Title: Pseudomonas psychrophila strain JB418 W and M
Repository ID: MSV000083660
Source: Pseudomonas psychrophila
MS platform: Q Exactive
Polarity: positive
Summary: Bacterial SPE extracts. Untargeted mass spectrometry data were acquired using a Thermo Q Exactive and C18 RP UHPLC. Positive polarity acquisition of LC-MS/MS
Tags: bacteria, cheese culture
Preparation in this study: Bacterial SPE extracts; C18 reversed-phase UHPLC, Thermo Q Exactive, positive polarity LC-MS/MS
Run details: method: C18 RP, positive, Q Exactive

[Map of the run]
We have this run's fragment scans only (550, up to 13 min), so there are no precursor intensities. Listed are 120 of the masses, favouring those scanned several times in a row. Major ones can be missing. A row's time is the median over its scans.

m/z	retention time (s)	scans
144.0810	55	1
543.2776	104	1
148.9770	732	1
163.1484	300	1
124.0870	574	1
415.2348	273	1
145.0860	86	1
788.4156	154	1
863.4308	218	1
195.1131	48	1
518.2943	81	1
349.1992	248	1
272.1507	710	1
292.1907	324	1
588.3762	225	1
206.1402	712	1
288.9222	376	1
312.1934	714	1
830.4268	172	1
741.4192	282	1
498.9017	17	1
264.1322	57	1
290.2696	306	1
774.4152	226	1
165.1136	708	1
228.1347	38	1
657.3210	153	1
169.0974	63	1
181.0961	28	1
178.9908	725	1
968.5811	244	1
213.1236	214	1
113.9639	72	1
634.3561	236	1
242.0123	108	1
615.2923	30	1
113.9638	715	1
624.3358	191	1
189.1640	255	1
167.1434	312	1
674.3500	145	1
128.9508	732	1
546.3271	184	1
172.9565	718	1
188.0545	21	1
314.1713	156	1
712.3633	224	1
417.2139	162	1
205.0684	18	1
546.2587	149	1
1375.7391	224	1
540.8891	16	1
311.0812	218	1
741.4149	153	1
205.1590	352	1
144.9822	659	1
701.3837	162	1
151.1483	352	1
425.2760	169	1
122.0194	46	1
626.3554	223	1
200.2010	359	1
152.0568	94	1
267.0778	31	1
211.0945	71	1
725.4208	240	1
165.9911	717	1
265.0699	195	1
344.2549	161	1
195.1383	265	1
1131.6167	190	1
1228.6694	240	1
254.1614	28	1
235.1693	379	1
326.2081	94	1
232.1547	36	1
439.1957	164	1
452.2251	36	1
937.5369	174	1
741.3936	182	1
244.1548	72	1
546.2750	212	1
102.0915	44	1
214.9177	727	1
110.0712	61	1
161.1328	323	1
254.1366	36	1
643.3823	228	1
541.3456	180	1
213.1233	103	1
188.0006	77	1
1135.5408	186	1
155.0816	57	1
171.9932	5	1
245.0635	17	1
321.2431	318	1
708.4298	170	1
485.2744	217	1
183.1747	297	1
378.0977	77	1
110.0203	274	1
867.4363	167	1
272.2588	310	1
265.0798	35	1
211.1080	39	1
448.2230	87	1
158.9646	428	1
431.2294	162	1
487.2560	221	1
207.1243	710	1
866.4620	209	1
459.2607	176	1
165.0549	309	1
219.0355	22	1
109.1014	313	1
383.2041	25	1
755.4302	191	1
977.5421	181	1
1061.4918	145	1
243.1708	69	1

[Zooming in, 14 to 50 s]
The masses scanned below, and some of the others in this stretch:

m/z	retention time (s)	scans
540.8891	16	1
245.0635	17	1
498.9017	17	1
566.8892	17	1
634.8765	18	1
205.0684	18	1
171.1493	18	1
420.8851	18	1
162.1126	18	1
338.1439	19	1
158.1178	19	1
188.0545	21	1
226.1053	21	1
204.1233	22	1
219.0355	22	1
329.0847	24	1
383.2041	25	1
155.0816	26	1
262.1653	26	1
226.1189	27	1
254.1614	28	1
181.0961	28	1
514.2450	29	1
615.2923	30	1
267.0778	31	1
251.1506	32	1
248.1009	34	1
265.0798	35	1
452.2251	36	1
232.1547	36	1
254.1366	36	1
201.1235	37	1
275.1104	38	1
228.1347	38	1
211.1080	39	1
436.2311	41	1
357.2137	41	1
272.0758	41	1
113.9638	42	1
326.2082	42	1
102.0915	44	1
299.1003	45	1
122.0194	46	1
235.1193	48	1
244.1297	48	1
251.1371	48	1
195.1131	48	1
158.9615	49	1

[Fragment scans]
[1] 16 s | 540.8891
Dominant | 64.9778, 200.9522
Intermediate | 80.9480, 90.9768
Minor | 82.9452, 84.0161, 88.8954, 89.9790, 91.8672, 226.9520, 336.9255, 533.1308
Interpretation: Likely inorganic or metal-containing ion. Confidence 0.80.

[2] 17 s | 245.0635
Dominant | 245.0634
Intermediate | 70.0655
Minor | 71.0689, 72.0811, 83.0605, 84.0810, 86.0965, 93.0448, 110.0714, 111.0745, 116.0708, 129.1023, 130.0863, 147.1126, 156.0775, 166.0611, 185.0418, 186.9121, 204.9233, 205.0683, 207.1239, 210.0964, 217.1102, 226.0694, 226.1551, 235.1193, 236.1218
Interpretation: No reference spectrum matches. No formula scored well. Small ions: 110.0714 C5H8N3+, 70.0655 C4H8N+. Possible markers: 110.0714 (histidine immonium), 70.0655 (proline immonium).

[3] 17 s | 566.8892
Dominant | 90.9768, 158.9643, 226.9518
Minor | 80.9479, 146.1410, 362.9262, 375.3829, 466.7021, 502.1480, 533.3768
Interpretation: Likely salt cluster ion. Confidence 0.80.

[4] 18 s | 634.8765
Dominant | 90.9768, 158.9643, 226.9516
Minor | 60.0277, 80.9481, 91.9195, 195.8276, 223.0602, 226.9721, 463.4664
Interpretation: Likely salt cluster ion. Confidence 0.80.

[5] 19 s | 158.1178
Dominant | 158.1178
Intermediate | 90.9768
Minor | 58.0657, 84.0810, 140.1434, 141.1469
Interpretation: Ion formula C8H16NO2+; adduct and structure open.

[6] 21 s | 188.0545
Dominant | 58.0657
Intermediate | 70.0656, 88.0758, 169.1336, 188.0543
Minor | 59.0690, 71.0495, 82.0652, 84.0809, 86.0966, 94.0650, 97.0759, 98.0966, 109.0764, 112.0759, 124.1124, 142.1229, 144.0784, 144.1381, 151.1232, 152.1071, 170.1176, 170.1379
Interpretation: Ion formula C6H7N5NaO+; adduct and structure open. This ion alone may not settle the call.

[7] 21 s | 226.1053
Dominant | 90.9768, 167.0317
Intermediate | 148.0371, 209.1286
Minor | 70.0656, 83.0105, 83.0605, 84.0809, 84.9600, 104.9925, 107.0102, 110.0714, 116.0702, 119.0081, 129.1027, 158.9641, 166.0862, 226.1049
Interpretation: Likely Acetylcarnitine, CC(=O)OC(CC(=O)O)C[N+](C)(C)C (C9H17NO4, [M+Na]+). Confidence 0.80.
Annotated peaks:
  226.1049 precursor
  167.0317 C6H8NaO4+ loss of C3H9N
  166.0862 C9H12NO2+
  107.0102 C4H4NaO2+
  84.0809 C5H10N+
  83.0105 C2H4NaO2+
  70.0656 C4H8N+
Possible structures for C9H18NO4 [M+Na]+ (probability):
  Acetylcarnitine, CC(=O)OC(CC(=O)O)C[N+](C)(C)C: 80%
  something else: 20%

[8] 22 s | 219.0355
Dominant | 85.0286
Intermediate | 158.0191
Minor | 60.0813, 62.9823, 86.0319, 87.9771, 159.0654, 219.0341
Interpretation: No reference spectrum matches. No formula scored well.

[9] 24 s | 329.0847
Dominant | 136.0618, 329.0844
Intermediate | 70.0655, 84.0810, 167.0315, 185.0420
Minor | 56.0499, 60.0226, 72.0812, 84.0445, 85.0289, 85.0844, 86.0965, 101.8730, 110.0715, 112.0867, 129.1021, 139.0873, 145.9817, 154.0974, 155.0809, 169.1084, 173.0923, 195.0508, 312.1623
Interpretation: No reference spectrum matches. Formula candidates: C10H13N6O7+ 0.17. Mass differences fit C6H10O5 to 167.0315. Small ions: 173.0923 C7H13N2O3+, 136.0618 C5H6N5+, 112.0867 C5H10N3+, 110.0715 C5H8N3+, 86.0965 C5H12N+, 84.0810 C5H10N+, 84.0445 C4H6NO+, 72.0812 C4H10N+, 70.0655 C4H8N+. Possible markers: 136.0618 (protonated adenine), 110.0715 (histidine immonium), 84.0810 (lysine or pipecolate immonium).

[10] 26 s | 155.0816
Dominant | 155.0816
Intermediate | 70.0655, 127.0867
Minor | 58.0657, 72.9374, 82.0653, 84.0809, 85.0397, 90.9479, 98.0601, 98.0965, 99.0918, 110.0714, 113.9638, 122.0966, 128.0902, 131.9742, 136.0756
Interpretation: [M+H]+ of C7H10N2O2; probably Cyclo-prolylglycine, O=C1NCC(=O)N2CCCC12 or a near isomer. Confidence 0.88. Class: Carboxylic acids and derivatives.
Annotated peaks:
  155.0816 precursor
  127.0867 C6H11N2O+ loss of CO
  99.0918 C5H11N2+ loss of C2O2
  98.0601 C5H8NO+ loss of C2H3NO
  84.0809 C5H10N+ loss of C2HNO2
  82.0653 C5H8N+ loss of C2H3NO2
  70.0655 C4H8N+ loss of C3H3NO2
  58.0657 C3H8N+ loss of C4H3NO2

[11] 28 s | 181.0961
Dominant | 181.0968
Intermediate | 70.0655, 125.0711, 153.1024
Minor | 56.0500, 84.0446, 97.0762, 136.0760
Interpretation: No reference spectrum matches. No formula scored well. Small ions: 153.1024 C8H13N2O+, 125.0711 C6H9N2O+, 84.0446 C4H6NO+, 70.0655 C4H8N+. Possible markers: 84.0446 (glutamate or glutamine fragment), 70.0655 (proline immonium).

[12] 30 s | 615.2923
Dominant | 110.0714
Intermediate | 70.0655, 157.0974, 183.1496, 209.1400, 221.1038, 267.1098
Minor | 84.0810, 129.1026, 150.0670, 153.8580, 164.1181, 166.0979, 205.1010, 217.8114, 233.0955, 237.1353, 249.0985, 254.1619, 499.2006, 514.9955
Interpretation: C25H43N8O8S+; most likely C25H42N8O8S as [M+H]+. No structure assigned. Confidence 0.82.
Annotated peaks:
  254.1619 C11H20N5O2+
  249.0985 C11H13N4O3+
  237.1353 C11H17N4O2+
  221.1038 C10H13N4O2+
  209.1400 C10H17N4O+
  183.1496 C10H19N2O+
  166.0979 C8H12N3O+
  157.0974 C7H13N2O2+
  150.0670 C7H8N3O+
  129.1026 C6H13N2O+
  110.0714 C5H8N3+
  70.0655 C4H8N+

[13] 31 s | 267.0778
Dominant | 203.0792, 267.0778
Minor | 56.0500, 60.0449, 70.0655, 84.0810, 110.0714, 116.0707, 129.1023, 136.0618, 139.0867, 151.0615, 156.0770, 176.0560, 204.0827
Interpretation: Tentative composition C10H16N2NaO3S+. This ion alone may not settle the call. Confidence 0.72.
Annotated peaks:
  267.0778 precursor
  203.0792 C9H12N2NaO2+ loss of CH4OS
  176.0560 C7H9N2NaO2+•
  129.1023 C6H13N2O+
  116.0707 C5H10NO2+
  84.0810 C5H10N+
  70.0655 C4H8N+
  60.0449 C2H6NO+

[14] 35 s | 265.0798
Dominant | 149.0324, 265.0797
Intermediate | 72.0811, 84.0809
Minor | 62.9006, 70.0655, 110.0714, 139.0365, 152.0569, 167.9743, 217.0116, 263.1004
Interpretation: [M+Na]+ of C10H14N2O5; probably Thymidine, Cc1cn(C2CC(O)C(CO)O2)c(=O)[nH]c1=O or a near isomer. Confidence 0.73. Class: Pyrimidine nucleosides.
Annotated peaks:
  265.0797 precursor
  149.0324 C5H6N2NaO2+
  139.0365 C5H8NaO3+
  84.0809 C5H10N+
  72.0811 C4H10N+
  70.0655 C4H8N+
Possible structures for C10H14N2O5 [M+Na]+ (probability):
  Thymidine, Cc1cn(C2CC(O)C(CO)O2)c(=O)[nH]c1=O: 47%
  Cc1cn(C2OCC(O)C2CO)c(=O)nc1O: 4%
  something else: 49%

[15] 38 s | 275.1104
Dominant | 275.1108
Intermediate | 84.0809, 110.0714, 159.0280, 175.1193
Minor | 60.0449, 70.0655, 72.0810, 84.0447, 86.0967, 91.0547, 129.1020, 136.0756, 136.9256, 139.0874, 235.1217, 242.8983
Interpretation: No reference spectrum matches. No formula scored well. Small ions: 136.0756 C8H10NO+, 129.1020 C6H13N2O+, 110.0714 C5H8N3+, 91.0547 C7H7+, 86.0967 C5H12N+, 84.0809 C5H10N+, 84.0447 C4H6NO+, 72.0810 C4H10N+, 70.0655 C4H8N+, 60.0449 C2H6NO+. Possible markers: 136.0756 (tyrosine immonium), 110.0714 (histidine immonium), 91.0547 (benzyl or tropylium).

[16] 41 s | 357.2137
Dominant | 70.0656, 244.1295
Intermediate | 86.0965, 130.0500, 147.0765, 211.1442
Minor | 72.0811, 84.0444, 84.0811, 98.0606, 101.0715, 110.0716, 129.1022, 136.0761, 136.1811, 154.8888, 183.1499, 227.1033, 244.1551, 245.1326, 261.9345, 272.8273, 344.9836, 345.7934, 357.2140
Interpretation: C16H29N4O5+; most likely C16H28N4O5 as [M+H]+. No structure assigned. Confidence 0.99.
Annotated peaks:
  357.2140 precursor
  244.1551 C12H22NO4+
  244.1295 C10H18N3O4+
  227.1033 C10H15N2O4+
  211.1442 C11H19N2O2+
  183.1499 C10H19N2O+
  147.0765 C5H11N2O3+
  136.0761 C8H10NO+
  130.0500 C5H8NO3+
  129.1022 C6H13N2O+
  110.0716 C5H8N3+
  86.0965 C5H12N+
  84.0811 C5H10N+
  72.0811 C4H10N+
  70.0656 C4H8N+
Possible structures for C16H28N4O5 [M+H]+ (probability):
  Leu-Pro-Gln, CC(C)CC(N)C(=O)N1CCCC1C(=O)NC(CCC(N)=O)C(=O)O: 24%
  Ile-Pro-Gln, CCC(C)C(N)C(=O)N1CCCC1C(=O)NC(CCC(N)=O)C(=O)O: 15%
  something else: 61%

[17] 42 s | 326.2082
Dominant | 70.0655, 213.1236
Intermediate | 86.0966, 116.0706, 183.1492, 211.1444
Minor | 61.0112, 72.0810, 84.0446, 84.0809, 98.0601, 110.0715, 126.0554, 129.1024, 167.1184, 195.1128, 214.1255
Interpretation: Tentatively Ile-Pro-Pro, CCC(C)C(N)C(=O)N1CCCC1C(=O)N1CCCC1C(=O)O or a related isomer (C16H27N3O4, [M+H]+). Confidence 0.56. Class: Polypeptides.
Annotated peaks:
  213.1236 C10H17N2O3+
  211.1444 C11H19N2O2+
  195.1128 C10H15N2O2+
  183.1492 C10H19N2O+
  129.1024 C6H13N2O+
  126.0554 C6H8NO2+
  116.0706 C5H10NO2+
  110.0715 C5H8N3+
  98.0601 C5H8NO+
  86.0966 C5H12N+
  84.0809 C5H10N+
  84.0446 C4H6NO+
  70.0655 C4H8N+

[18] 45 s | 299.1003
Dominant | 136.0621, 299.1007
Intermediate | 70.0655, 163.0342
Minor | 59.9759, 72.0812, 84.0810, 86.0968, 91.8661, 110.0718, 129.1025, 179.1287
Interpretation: Ion formula C14H16N2NaO4+; adduct and structure open. This ion alone may not settle the call.

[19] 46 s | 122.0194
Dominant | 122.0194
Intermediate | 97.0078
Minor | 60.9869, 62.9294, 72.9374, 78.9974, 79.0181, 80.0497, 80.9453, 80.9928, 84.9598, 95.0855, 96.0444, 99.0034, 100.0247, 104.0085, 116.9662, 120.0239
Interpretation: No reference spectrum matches. No formula scored well. Mass differences fit H2O to 104.0085.

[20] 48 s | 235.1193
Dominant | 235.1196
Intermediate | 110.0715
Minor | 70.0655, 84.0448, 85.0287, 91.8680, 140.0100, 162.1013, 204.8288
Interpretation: [M+H]+ of C11H14N4O2; best candidate, uncertain: Cyclo(his-pro), O=C1C(Cc2cnc[nH]2)N=C(O)C2CCCN12. Confidence 0.66. Class: Carboxylic acids and derivatives.
Annotated peaks:
  235.1196 precursor
  110.0715 C5H8N3+
  85.0287 C4H5O2+
  84.0448 C4H6NO+
  70.0655 C4H8N+
Possible structures for C11H14N4O2 [M+H]+ (probability):
  Cyclo(his-pro), O=C1C(Cc2cnc[nH]2)N=C(O)C2CCCN12: 66%
  something else: 34%

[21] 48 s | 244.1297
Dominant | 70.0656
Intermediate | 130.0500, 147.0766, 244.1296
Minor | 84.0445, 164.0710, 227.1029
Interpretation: [M+H]+ of C10H17N3O4; probably Pro-Gln, NC(=O)CCC(NC(=O)C1CCCN1)C(=O)O or a near isomer. Confidence 0.87. Class: Carboxylic acids and derivatives.
Annotated peaks:
  244.1296 precursor
  227.1029 C10H15N2O4+ loss of NH3
  147.0766 C5H11N2O3+ loss of C5H7NO
  130.0500 C5H8NO3+
  70.0656 C4H8N+
Possible structures for C10H17N3O4 [M+H]+ (probability):
  Pro-Gln, NC(=O)CCC(NC(=O)C1CCCN1)C(=O)O: 42%
  something else: 58%

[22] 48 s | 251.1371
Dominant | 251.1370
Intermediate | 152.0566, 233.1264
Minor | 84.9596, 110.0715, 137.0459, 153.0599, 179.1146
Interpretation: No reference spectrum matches. No formula scored well. Mass differences fit H2O to 233.1264.

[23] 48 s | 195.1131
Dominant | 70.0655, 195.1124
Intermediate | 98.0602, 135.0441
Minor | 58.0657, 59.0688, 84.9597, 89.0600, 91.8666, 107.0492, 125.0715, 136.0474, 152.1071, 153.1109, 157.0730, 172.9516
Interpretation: Tentatively O=C1C2CCCN2C(=O)C2CCCN12 or a related isomer (C10H14N2O2, [M+H]+). A better scan would help confirm this. Confidence 0.56.
Annotated peaks:
  195.1124 precursor
  152.1071 C9H14NO+ loss of HNCO
  135.0441 C8H7O2+ loss of C2H8N2
  125.0715 C6H9N2O+ loss of C4H6O
  107.0492 C7H7O+ loss of C3H8N2O
  98.0602 C5H8NO+ loss of C5H7NO
  70.0655 C4H8N+
  58.0657 C3H8N+

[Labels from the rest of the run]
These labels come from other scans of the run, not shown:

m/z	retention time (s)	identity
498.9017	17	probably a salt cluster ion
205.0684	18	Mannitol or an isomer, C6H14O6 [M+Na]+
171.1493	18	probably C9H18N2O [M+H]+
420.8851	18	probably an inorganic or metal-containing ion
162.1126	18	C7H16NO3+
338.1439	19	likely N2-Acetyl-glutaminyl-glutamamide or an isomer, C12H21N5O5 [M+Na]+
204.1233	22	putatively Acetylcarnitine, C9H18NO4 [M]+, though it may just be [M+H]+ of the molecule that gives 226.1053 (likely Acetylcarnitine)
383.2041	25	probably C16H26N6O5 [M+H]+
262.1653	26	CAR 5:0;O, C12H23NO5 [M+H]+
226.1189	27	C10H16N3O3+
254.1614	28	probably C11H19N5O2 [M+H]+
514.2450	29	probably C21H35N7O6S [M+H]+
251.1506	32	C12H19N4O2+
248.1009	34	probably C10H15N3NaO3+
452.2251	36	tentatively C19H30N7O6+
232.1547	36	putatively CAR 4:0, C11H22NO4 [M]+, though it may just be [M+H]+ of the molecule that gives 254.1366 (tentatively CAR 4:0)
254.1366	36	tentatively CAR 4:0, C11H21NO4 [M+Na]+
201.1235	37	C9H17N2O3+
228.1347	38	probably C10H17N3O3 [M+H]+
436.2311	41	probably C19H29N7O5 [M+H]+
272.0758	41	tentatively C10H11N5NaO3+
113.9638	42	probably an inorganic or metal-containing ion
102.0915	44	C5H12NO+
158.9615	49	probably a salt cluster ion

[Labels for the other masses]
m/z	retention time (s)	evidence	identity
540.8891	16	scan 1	probably an inorganic or metal-containing ion
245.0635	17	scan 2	unlabelled
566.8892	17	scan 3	probably a salt cluster ion
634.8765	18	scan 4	probably a salt cluster ion
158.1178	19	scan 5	probably C8H16NO2+
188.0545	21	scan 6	probably C6H7N5NaO+
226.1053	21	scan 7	likely Acetylcarnitine, C9H17NO4 [M+Na]+
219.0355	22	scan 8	unlabelled
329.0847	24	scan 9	unlabelled
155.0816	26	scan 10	likely Cyclo-prolylglycine or an isomer, C7H10N2O2 [M+H]+
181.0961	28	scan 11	unlabelled
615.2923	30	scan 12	probably C25H42N8O8S [M+H]+
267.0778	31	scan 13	tentatively C10H16N2NaO3S+
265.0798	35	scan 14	likely Thymidine or an isomer, C10H14N2O5 [M+Na]+
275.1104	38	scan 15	unlabelled
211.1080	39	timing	probably [M+H-NH3]+ of the molecule that gives 228.1347 (C10H17N3O3)
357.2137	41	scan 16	probably C16H28N4O5 [M+H]+
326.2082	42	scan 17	tentatively Ile-Pro-Pro or an isomer, C16H27N3O4 [M+H]+
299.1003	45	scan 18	probably C14H16N2NaO4+
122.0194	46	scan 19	unlabelled
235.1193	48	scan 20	tentatively Cyclo(his-pro), C11H14N4O2 [M+H]+
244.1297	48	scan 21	likely Pro-Gln or an isomer, C10H17N3O4 [M+H]+
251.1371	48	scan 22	unlabelled
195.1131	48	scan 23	tentatively O=C1C2CCCN2C(=O)C2CCCN12 or an isomer, C10H14N2O2 [M+H]+

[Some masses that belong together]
- At 38 s, 2 masses probably come from one molecule, C10H17N3O3: 228.1347 [M+H]+ and 211.1080 [M+H-NH3]+.